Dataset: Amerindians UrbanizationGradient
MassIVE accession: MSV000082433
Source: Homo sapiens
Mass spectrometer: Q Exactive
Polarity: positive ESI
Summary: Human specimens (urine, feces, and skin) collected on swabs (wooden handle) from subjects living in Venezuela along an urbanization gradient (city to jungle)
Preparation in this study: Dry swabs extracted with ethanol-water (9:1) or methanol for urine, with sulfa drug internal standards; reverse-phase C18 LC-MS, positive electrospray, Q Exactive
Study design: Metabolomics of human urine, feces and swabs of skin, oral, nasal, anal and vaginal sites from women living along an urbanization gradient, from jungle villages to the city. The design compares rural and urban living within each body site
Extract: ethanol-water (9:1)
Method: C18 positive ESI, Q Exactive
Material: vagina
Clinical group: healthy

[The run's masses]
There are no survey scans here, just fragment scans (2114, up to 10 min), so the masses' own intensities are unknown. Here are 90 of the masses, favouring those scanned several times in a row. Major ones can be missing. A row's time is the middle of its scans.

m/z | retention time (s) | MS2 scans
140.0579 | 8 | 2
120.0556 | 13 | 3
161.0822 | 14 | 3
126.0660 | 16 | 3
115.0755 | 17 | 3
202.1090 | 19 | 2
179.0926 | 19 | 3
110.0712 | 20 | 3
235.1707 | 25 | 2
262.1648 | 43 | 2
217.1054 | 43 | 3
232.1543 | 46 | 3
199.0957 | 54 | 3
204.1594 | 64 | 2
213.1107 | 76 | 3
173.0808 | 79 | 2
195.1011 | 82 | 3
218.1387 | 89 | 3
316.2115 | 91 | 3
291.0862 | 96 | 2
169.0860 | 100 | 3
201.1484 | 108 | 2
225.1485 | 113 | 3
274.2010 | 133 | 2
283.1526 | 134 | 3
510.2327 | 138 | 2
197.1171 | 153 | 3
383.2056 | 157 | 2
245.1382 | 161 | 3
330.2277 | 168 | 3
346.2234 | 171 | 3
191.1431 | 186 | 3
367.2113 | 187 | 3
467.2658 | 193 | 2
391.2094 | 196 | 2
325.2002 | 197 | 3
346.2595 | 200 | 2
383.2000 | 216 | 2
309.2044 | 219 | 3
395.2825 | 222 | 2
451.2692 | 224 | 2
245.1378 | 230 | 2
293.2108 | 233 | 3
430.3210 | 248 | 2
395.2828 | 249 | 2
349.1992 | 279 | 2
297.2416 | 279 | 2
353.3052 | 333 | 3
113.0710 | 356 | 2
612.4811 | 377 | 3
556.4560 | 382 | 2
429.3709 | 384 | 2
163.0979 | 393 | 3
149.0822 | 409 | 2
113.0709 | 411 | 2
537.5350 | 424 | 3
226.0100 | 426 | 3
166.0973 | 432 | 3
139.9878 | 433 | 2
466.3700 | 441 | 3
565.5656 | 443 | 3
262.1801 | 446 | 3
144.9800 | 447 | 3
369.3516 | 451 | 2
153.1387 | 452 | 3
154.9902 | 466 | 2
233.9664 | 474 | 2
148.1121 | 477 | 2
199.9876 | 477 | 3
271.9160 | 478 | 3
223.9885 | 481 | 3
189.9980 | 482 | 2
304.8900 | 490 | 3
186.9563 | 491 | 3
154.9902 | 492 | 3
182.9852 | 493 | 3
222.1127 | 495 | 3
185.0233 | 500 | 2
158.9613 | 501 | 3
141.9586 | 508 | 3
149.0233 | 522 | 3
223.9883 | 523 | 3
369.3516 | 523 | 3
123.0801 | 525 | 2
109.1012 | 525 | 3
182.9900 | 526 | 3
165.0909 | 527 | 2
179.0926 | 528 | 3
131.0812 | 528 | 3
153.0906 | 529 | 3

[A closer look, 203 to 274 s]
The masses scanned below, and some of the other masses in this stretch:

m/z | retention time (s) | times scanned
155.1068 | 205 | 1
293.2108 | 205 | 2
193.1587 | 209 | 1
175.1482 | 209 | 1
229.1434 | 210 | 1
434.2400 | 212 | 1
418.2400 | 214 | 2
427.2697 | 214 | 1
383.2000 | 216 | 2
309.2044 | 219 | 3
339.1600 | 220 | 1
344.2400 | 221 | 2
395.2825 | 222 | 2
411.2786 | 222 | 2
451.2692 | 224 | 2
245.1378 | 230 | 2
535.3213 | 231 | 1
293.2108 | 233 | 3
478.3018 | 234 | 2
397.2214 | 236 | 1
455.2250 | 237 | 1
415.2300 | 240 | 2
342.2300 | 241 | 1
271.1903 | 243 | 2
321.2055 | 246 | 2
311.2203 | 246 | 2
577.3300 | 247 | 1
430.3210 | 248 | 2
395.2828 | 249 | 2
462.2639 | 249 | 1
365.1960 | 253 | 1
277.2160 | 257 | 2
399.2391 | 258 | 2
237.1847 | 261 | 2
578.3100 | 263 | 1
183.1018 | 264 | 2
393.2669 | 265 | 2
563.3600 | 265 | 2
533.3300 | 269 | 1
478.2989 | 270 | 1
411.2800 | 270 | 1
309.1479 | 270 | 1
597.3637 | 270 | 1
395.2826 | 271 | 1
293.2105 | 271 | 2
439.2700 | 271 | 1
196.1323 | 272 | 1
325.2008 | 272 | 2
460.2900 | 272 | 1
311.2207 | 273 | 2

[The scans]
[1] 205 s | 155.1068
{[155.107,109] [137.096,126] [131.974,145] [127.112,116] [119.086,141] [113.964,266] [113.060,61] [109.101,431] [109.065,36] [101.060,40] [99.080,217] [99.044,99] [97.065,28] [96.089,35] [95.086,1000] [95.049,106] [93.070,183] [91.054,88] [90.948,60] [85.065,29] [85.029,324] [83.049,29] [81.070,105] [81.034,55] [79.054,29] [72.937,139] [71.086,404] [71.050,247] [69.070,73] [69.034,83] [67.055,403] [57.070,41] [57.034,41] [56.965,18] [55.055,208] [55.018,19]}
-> The ion is C9H15O2+.
Peak assignments: 55.055 C4H7+; 57.034 C3H5O+; 57.070 C4H9+; 67.055 C5H7+; 69.034 C4H5O+; 69.070 C5H9+; 71.050 C4H7O+; 71.086 C5H11+; 81.034 C5H5O+; 81.070 C6H9+; 85.029 C4H5O2+; 91.054 C7H7+; 93.070 C7H9+; 95.049 C6H7O+; 95.086 C7H11+; 99.044 C5H7O2+; 99.080 C6H11O+; 109.101 C8H13+; 113.060 C6H9O2+; 119.086 C9H11+; 127.112 C8H15O+; 137.096 C9H13O+; 155.107 C9H15O2+ (precursor)

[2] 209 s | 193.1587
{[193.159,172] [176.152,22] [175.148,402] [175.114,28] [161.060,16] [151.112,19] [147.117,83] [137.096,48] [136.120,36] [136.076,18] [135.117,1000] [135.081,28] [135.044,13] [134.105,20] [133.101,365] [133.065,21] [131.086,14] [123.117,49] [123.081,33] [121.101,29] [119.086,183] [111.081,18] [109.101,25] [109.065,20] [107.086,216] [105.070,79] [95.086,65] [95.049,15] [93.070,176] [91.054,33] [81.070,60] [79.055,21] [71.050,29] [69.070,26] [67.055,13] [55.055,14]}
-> C13H21O+; most likely C13H20O as [M+H]+. No structure assigned.
Peak assignments: 81.070 C6H9+; 93.070 C7H9+; 95.086 C7H11+; 105.070 C8H9+; 107.086 C8H11+; 119.086 C9H11+; 123.117 C9H15+; 135.117 C10H15+; 137.096 C9H13O+; 147.117 C11H15+; 175.148 C13H19+; 193.159 C13H21O+ (precursor)
Structure candidates for C13H20O [M+H]+, most likely first: 10% Ionone, CC(=O)C=CC1C(C)=CCCC1(C)C; 5% 1-(3-methyl-6-prop-1-en-2-ylcyclohex-2-en-1-yl)propan-2-one, C=C(C)C1CCC(C)=CC1CC(C)=O; 4% pseudoionone, CC(=O)C=CC=C(C)CCC=C(C)C; 81% something else

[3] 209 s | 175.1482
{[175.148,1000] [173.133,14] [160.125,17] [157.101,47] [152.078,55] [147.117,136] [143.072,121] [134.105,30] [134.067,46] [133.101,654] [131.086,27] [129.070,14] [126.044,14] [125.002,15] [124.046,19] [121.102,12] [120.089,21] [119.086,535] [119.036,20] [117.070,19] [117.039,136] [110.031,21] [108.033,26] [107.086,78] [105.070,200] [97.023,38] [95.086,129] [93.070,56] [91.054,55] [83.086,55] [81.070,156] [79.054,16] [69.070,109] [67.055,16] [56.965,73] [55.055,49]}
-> Elutes with scan 2, and the two masses fit one molecule, C13H20O, as [M+H]+ there and [M+H-H2O]+ here. So this ion is probably C13H19+.
Peak assignments: 55.055 C4H7+; 69.070 C5H9+; 81.070 C6H9+; 83.086 C6H11+; 91.054 C7H7+; 93.070 C7H9+; 95.086 C7H11+; 105.070 C8H9+; 107.086 C8H11+; 119.086 C9H11+; 131.086 C10H11+; 147.117 C11H15+; 175.148 C13H19+ (precursor)

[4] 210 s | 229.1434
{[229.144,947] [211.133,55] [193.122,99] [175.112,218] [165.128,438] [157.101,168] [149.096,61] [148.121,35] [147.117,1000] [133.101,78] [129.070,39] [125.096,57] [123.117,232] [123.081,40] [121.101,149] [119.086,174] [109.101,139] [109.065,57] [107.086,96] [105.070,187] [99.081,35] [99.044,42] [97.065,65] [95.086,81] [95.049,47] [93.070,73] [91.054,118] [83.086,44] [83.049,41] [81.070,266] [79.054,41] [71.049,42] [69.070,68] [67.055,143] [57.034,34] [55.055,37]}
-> [M+H]+ of C12H20O4. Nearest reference: FA 12:2;O2; the fit is partial. Class: fatty acid.
Peak assignments: 55.055 C4H7+; 57.034 C3H5O+; 67.055 C5H7+; 69.070 C5H9+; 71.049 C4H7O+; 79.054 C6H7+; 81.070 C6H9+; 83.049 C5H7O+; 83.086 C6H11+; 91.054 C7H7+; 93.070 C7H9+; 95.049 C6H7O+; 95.086 C7H11+; 97.065 C6H9O+; 99.081 C6H11O+; 105.070 C8H9+; 107.086 C8H11+; 109.065 C7H9O+; 109.101 C8H13+; 119.086 C9H11+; 123.117 C9H15+; 129.070 C10H9+; 147.117 C11H15+; 157.101 C12H13+; 165.128 C11H17O+; 175.112 C12H15O+; 193.122 C12H17O2+; 229.144 C12H21O4+ (precursor)

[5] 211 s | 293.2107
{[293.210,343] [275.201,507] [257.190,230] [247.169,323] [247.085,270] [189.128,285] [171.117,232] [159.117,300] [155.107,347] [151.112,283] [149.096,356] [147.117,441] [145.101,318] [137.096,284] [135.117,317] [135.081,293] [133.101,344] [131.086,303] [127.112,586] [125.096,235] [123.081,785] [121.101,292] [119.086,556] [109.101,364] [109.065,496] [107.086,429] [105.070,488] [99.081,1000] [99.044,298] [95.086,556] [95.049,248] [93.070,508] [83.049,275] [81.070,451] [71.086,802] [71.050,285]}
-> The ion is C18H29O3+.
Peak assignments: 71.050 C4H7O+; 71.086 C5H11+; 81.070 C6H9+; 83.049 C5H7O+; 93.070 C7H9+; 95.049 C6H7O+; 95.086 C7H11+; 99.044 C5H7O2+; 99.081 C6H11O+; 105.070 C8H9+; 107.086 C8H11+; 109.065 C7H9O+; 109.101 C8H13+; 119.086 C9H11+; 127.112 C8H15O+; 131.086 C10H11+; 135.117 C10H15+; 137.096 C9H13O+; 145.101 C11H13+; 147.117 C11H15+; 149.096 C10H13O+; 151.112 C10H15O+; 155.107 C9H15O2+; 159.117 C12H15+; 189.128 C13H17O+; 247.169 C16H23O2+; 257.190 C18H25O+; 275.201 C18H27O2+; 293.210 C18H29O3+ (precursor)

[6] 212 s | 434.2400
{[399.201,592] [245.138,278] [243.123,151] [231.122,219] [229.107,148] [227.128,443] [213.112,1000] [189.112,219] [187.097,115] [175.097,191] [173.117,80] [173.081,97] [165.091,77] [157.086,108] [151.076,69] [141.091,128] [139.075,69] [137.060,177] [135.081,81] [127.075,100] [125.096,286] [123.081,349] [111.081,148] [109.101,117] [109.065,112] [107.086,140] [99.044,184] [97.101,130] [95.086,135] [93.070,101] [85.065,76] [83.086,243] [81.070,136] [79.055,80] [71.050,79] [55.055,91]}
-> C20H36NO9+; most likely C20H32O9 as [M+NH4]+. No structure assigned.
Peak assignments: 55.055 C4H7+; 71.050 C4H7O+; 79.055 C6H7+; 81.070 C6H9+; 83.086 C6H11+; 85.065 C5H9O+; 93.070 C7H9+; 95.086 C7H11+; 97.101 C7H13+; 99.044 C5H7O2+; 107.086 C8H11+; 109.065 C7H9O+; 109.101 C8H13+; 111.081 C7H11O+; 127.075 C7H11O2+; 137.060 C8H9O2+; 139.075 C8H11O2+; 141.091 C8H13O2+; 151.076 C9H11O2+; 157.086 C8H13O3+; 165.091 C10H13O2+; 173.081 C8H13O4+; 173.117 C9H17O3+; 175.097 C8H15O4+; 187.097 C9H15O4+; 189.112 C9H17O4+; 213.112 C11H17O4+; 227.128 C12H19O4+; 229.107 C11H17O5+; 231.122 C11H19O5+; 243.123 C12H19O5+; 245.138 C12H21O5+; 399.201 C20H31O8+

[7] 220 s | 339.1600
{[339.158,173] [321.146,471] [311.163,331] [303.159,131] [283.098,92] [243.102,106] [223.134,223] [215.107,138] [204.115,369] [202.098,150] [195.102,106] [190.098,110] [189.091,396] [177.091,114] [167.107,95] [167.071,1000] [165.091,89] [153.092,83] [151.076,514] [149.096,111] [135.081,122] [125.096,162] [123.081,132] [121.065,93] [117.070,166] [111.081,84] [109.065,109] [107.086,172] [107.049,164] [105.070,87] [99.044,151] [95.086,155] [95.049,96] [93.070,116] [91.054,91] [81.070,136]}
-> The ion is C21H23O4+.
Peak assignments: 81.070 C6H9+; 91.054 C7H7+; 93.070 C7H9+; 95.049 C6H7O+; 95.086 C7H11+; 99.044 C5H7O2+; 105.070 C8H9+; 107.049 C7H7O+; 107.086 C8H11+; 109.065 C7H9O+; 111.081 C7H11O+; 117.070 C9H9+; 121.065 C8H9O+; 149.096 C10H13O+; 151.076 C9H11O2+; 153.092 C9H13O2+; 165.091 C10H13O2+; 167.071 C9H11O3+; 167.107 C10H15O2+; 177.091 C11H13O2+; 189.091 C12H13O2+; 190.098 C12H14O2+•; 195.102 C11H15O3+; 202.098 C13H14O2+•; 204.115 C13H16O2+•; 215.107 C14H15O2+; 223.134 C13H19O3+; 243.102 C15H15O3+; 283.098 C17H15O4+; 311.163 C20H23O3+; 339.158 C21H23O4+ (precursor)

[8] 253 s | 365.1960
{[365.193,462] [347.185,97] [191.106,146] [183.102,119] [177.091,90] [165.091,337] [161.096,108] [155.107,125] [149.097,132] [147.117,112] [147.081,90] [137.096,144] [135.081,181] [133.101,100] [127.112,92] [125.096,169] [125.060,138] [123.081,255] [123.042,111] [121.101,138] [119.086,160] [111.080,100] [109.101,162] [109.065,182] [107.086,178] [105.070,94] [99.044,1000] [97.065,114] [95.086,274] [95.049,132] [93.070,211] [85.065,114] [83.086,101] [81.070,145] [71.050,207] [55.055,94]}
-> Ion formula probably C20H29O6+. This ion alone may not settle the call.
Peak assignments: 55.055 C4H7+; 71.050 C4H7O+; 81.070 C6H9+; 83.086 C6H11+; 85.065 C5H9O+; 93.070 C7H9+; 95.049 C6H7O+; 95.086 C7H11+; 97.065 C6H9O+; 99.044 C5H7O2+; 105.070 C8H9+; 107.086 C8H11+; 109.065 C7H9O+; 109.101 C8H13+; 111.080 C7H11O+; 119.086 C9H11+; 125.060 C7H9O2+; 127.112 C8H15O+; 137.096 C9H13O+; 147.081 C10H11O+; 147.117 C11H15+; 149.097 C10H13O+; 155.107 C9H15O2+; 161.096 C11H13O+; 165.091 C10H13O2+; 177.091 C11H13O2+; 183.102 C10H15O3+; 191.106 C12H15O2+; 347.185 C20H27O5+; 365.193 C20H29O6+ (precursor)

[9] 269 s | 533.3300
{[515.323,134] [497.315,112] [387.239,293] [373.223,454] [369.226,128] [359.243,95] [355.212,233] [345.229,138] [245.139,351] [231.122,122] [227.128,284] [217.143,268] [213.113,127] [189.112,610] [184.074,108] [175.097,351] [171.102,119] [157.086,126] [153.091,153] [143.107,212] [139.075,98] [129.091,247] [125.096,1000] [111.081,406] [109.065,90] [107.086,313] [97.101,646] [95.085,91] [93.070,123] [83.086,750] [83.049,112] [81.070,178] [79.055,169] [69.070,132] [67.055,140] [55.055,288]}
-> Ion formula probably C27H49O10+.
Peak assignments: 55.055 C4H7+; 67.055 C5H7+; 69.070 C5H9+; 79.055 C6H7+; 81.070 C6H9+; 83.049 C5H7O+; 83.086 C6H11+; 93.070 C7H9+; 95.085 C7H11+; 97.101 C7H13+; 107.086 C8H11+; 109.065 C7H9O+; 111.081 C7H11O+; 129.091 C7H13O2+; 139.075 C8H11O2+; 143.107 C8H15O2+; 153.091 C9H13O2+; 157.086 C8H13O3+; 171.102 C9H15O3+; 175.097 C8H15O4+; 189.112 C9H17O4+; 213.113 C11H17O4+; 217.143 C11H21O4+; 227.128 C12H19O4+; 231.122 C11H19O5+; 245.139 C12H21O5+; 345.229 C18H33O6+; 355.212 C19H31O6+; 359.243 C19H35O6+; 369.226 C20H33O6+; 373.223 C19H33O7+; 387.239 C20H35O7+; 515.323 C27H47O9+

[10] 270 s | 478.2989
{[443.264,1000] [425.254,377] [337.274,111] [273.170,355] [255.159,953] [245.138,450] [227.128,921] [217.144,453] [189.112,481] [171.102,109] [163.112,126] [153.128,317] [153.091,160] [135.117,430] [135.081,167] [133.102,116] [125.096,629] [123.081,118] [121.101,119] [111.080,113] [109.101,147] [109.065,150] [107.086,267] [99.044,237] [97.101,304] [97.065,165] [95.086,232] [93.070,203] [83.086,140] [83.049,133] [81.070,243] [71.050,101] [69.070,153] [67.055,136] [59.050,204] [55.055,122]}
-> Ion formula probably C23H44NO9+.
Peak assignments: 55.055 C4H7+; 59.050 C3H7O+; 67.055 C5H7+; 69.070 C5H9+; 71.050 C4H7O+; 81.070 C6H9+; 83.049 C5H7O+; 83.086 C6H11+; 93.070 C7H9+; 95.086 C7H11+; 97.065 C6H9O+; 97.101 C7H13+; 99.044 C5H7O2+; 107.086 C8H11+; 109.065 C7H9O+; 109.101 C8H13+; 111.080 C7H11O+; 135.117 C10H15+; 153.091 C9H13O2+; 153.128 C10H17O+; 163.112 C11H15O+; 171.102 C9H15O3+; 189.112 C9H17O4+; 217.144 C11H21O4+; 227.128 C12H19O4+; 245.138 C12H21O5+; 255.159 C14H23O4+; 273.170 C14H25O5+; 337.274 C21H37O3+; 425.254 C23H37O7+; 443.264 C23H39O8+

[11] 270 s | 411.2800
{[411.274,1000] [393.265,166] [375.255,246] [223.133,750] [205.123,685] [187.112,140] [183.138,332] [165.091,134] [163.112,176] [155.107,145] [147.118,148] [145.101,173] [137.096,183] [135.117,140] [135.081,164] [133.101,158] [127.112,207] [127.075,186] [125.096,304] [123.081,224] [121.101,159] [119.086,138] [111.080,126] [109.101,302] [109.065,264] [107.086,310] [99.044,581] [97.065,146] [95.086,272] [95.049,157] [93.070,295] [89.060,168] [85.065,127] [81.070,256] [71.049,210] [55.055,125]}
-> Low-mass fragments fit 155.107 C9H15O2+, 147.118 C11H15+, 145.101 C11H13+, 135.117 C10H15+, 119.086 C9H11+, 109.101 C8H13+, 109.065 C7H9O+, 107.086 C8H11+, 99.044 C5H7O2+, 97.065 C6H9O+, 95.086 C7H11+, 95.049 C6H7O+, 93.070 C7H9+, 89.060 C4H9O2+, 85.065 C5H9O+, 81.070 C6H9+, 71.049 C4H7O+, 55.055 C4H7+. Often a marker: 89.060 (polyethylene glycol unit); isomers are possible. Formula: undetermined. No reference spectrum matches.

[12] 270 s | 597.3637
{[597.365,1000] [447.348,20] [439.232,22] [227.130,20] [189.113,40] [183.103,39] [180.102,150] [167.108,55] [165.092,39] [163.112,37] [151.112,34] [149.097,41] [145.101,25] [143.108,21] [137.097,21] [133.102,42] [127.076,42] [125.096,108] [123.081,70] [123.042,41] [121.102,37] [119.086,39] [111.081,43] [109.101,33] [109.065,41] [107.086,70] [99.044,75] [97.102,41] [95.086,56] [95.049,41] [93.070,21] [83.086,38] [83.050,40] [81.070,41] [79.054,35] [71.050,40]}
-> Tentatively Stercobilinogen, CCC1C(=O)NC(Cc2[nH]c(Cc3[nH]c(CC4NC(=O)C(C)C4CC)c(C)c3CCC(=O)O)c(CCC(=O)O)c2C)C1C (C33H48N4O6, [M+H]+). This scan alone may not settle the call.
Peak assignments: 71.050 C4H7O+; 79.054 C6H7+; 81.070 C6H9+; 83.050 C5H7O+; 83.086 C6H11+; 93.070 C7H9+; 95.049 C6H7O+; 95.086 C7H11+; 97.102 C7H13+; 99.044 C5H7O2+; 107.086 C8H11+; 109.065 C7H9O+; 109.101 C8H13+; 111.081 C7H11O+; 119.086 C9H11+; 123.042 C5H5N3O+•; 127.076 C7H11O2+; 137.097 C9H13O+; 145.101 C11H13+; 149.097 C10H13O+; 151.112 C10H15O+; 163.112 C11H15O+; 165.092 C10H13O2+; 167.108 C10H15O2+; 180.102 C10H14NO2+; 183.103 C10H15O3+; 227.130 C13H15N4+; 597.365 C33H49N4O6+ (precursor)
Structure candidates for C33H48N4O6 [M+H]+, most likely first: 66% Stercobilinogen, CCC1C(=O)NC(Cc2[nH]c(Cc3[nH]c(CC4NC(=O)C(C)C4CC)c(C)c3CCC(=O)O)c(CCC(=O)O)c2C)C1C; 34% something else

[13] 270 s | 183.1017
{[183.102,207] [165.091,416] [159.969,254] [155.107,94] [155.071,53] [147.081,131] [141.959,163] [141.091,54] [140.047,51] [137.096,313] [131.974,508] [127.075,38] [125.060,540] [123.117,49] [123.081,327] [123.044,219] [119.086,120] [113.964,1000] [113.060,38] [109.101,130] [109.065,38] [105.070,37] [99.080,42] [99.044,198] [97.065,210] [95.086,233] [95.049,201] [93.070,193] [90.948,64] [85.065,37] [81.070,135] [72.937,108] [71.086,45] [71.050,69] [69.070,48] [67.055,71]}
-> C10H15O3+; most likely C10H14O3 as [M+H]+. No structure assigned.
Peak assignments: 67.055 C5H7+; 69.070 C5H9+; 71.050 C4H7O+; 71.086 C5H11+; 81.070 C6H9+; 93.070 C7H9+; 95.049 C6H7O+; 95.086 C7H11+; 97.065 C6H9O+; 99.044 C5H7O2+; 99.080 C6H11O+; 109.101 C8H13+; 119.086 C9H11+; 123.044 C7H7O2+; 125.060 C7H9O2+; 137.096 C9H13O+; 141.091 C8H13O2+; 147.081 C10H11O+; 155.071 C8H11O3+; 155.107 C9H15O2+; 165.091 C10H13O2+; 183.102 C10H15O3+ (precursor)

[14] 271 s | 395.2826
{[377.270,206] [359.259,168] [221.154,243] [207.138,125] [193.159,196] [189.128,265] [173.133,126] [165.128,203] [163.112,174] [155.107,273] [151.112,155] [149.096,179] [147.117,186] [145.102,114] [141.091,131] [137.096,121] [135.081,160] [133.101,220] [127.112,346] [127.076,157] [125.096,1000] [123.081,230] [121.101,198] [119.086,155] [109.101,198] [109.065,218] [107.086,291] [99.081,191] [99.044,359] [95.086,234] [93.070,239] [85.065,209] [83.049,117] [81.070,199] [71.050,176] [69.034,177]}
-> Low-mass fragments fit 173.133 C13H17+, 165.128 C11H17O+, 151.112 C10H15O+, 149.096 C10H13O+, 147.117 C11H15+, 145.102 C11H13+, 141.091 C8H13O2+, 137.096 C9H13O+, 127.076 C7H11O2+, 119.086 C9H11+, 109.101 C8H13+, 109.065 C7H9O+, 107.086 C8H11+, 99.081 C6H11O+, 99.044 C5H7O2+, 95.086 C7H11+, 93.070 C7H9+, 85.065 C5H9O+, 83.049 C5H7O+, 81.070 C6H9+, 71.050 C4H7O+, 69.034 C4H5O+. Ranked ion formulas (unconfirmed): C20H43O5S+, score 0.17. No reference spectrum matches.

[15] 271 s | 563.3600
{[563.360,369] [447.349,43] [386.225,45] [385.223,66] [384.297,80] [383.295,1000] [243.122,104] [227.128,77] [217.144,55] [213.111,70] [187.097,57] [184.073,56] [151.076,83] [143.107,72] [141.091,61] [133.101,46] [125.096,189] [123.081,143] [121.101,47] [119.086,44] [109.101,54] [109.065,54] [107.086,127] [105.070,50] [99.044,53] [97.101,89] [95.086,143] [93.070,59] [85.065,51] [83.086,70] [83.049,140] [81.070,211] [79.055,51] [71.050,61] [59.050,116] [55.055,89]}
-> Low-mass fragments fit 143.107 C8H15O2+, 141.091 C8H13O2+, 109.101 C8H13+, 109.065 C7H9O+, 107.086 C8H11+, 105.070 C8H9+, 99.044 C5H7O2+, 97.101 C7H13+, 95.086 C7H11+, 93.070 C7H9+, 85.065 C5H9O+, 83.086 C6H11+, 83.049 C5H7O+, 81.070 C6H9+, 79.055 C6H7+, 71.050 C4H7O+, 59.050 C3H7O+, 55.055 C4H7+. Ranked ion formulas (unconfirmed): C32H51O8+, score 0.20. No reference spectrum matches.

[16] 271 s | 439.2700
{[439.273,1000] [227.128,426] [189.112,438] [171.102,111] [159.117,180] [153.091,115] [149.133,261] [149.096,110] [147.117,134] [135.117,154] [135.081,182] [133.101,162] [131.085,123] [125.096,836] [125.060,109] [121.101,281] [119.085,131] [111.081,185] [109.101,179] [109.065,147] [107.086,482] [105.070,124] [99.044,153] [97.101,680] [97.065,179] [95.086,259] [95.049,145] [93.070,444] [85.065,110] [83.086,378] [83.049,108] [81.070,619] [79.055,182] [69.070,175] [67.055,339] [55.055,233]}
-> Ranked ion formulas (unconfirmed): C24H39O7+, score 0.52; C25H35N4O3+, score 0.08. Top candidate: [M+H]+ of C24H38O7. Assuming C24H39O7+: fragment formulas: 227.128 C12H19O4+, 189.112 C9H17O4+, 171.102 C9H15O3+, 159.117 C12H15+, 153.091 C9H13O2+, 149.133 C11H17+, 149.096 C10H13O+, 147.117 C11H15+, 135.117 C10H15+, 131.085 C10H11+, 125.060 C7H9O2+, 119.085 C9H11+, 111.081 C7H11O+, 109.101 C8H13+, 109.065 C7H9O+, 107.086 C8H11+, 105.070 C8H9+, 99.044 C5H7O2+, 97.101 C7H13+, 97.065 C6H9O+, 95.086 C7H11+, 95.049 C6H7O+, 93.070 C7H9+, 85.065 C5H9O+, 83.086 C6H11+, 83.049 C5H7O+, 81.070 C6H9+, 79.055 C6H7+, 69.070 C5H9+, 67.055 C5H7+, 55.055 C4H7+. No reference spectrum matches.

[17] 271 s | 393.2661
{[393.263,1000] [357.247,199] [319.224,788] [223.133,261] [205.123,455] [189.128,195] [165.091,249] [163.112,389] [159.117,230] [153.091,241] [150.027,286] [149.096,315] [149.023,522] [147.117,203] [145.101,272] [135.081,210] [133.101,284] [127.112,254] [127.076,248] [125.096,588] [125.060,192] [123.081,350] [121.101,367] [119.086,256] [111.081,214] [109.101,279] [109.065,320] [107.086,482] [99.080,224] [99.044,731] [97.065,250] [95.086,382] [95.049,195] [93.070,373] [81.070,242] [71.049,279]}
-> Ion formula probably C23H37O5+.
Peak assignments: 71.049 C4H7O+; 81.070 C6H9+; 93.070 C7H9+; 95.049 C6H7O+; 95.086 C7H11+; 97.065 C6H9O+; 99.044 C5H7O2+; 99.080 C6H11O+; 107.086 C8H11+; 109.065 C7H9O+; 109.101 C8H13+; 111.081 C7H11O+; 119.086 C9H11+; 125.060 C7H9O2+; 127.076 C7H11O2+; 127.112 C8H15O+; 145.101 C11H13+; 147.117 C11H15+; 149.023 C8H5O3+; 149.096 C10H13O+; 153.091 C9H13O2+; 159.117 C12H15+; 163.112 C11H15O+; 165.091 C10H13O2+; 189.128 C13H17O+; 205.123 C13H17O2+; 223.133 C13H19O3+; 393.263 C23H37O5+ (precursor)

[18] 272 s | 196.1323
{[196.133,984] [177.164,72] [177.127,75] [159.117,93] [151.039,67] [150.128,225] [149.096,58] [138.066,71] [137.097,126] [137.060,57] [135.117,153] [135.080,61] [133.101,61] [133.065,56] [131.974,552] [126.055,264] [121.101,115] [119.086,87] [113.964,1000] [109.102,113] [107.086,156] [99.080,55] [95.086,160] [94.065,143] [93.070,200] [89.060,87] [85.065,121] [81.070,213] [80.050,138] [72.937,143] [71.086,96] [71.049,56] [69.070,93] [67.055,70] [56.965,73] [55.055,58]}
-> The ion is C11H18NO2+.
Peak assignments: 55.055 C4H7+; 67.055 C5H7+; 69.070 C5H9+; 71.049 C4H7O+; 71.086 C5H11+; 80.050 C5H6N+; 81.070 C6H9+; 85.065 C5H9O+; 93.070 C7H9+; 94.065 C6H8N+; 95.086 C7H11+; 99.080 C6H11O+; 107.086 C8H11+; 109.102 C8H13+; 119.086 C9H11+; 126.055 C6H8NO2+; 133.065 C9H9O+; 135.117 C10H15+; 137.060 C8H9O2+; 137.097 C9H13O+; 149.096 C10H13O+; 150.128 C10H16N+; 196.133 C11H18NO2+ (precursor)

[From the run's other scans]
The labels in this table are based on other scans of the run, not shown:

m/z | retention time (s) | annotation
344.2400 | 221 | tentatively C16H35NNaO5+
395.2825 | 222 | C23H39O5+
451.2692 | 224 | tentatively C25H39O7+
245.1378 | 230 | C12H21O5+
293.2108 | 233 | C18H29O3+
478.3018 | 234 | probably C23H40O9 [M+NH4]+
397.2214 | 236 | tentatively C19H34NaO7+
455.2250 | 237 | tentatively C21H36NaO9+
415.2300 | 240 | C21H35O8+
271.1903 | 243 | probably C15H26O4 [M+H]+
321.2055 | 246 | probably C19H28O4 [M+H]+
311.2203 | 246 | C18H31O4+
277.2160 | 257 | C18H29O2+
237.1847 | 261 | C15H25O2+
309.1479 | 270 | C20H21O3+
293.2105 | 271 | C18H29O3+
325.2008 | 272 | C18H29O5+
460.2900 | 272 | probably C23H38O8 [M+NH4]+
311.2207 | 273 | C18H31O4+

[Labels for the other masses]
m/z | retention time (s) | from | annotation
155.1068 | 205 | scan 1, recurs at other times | C9H15O2+ (perhaps background, or a peak's tail)
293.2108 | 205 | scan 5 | C18H29O3+
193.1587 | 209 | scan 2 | probably C13H20O [M+H]+
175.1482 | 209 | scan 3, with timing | probably [M+H-H2O]+ of the molecule that gives 193.1587 (C13H20O)
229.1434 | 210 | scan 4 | tentatively FA 12:2;O2 or an isomer, C12H20O4 [M+H]+
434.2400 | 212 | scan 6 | probably C20H32O9 [M+NH4]+
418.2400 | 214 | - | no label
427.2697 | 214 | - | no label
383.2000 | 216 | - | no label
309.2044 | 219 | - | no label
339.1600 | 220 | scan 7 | C21H23O4+
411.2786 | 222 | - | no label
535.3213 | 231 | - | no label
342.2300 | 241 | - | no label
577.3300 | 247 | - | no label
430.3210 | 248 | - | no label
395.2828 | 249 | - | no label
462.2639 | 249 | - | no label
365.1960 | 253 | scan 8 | tentatively C20H29O6+
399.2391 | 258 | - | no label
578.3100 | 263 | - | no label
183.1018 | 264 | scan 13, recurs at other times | probably C10H14O3 [M+H]+ (perhaps background, or a peak's tail)
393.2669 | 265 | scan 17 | tentatively C23H37O5+
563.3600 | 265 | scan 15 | no label
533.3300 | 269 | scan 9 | tentatively C27H49O10+
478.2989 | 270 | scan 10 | tentatively C23H44NO9+
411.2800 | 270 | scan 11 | no label
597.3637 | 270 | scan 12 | tentatively Stercobilinogen, C33H48N4O6 [M+H]+
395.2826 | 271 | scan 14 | no label
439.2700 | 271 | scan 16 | no label
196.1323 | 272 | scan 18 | C11H18NO2+

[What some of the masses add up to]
- At 209 s, 2 masses probably come from one molecule, C13H20O: 193.1587 [M+H]+ and 175.1482 [M+H-H2O]+.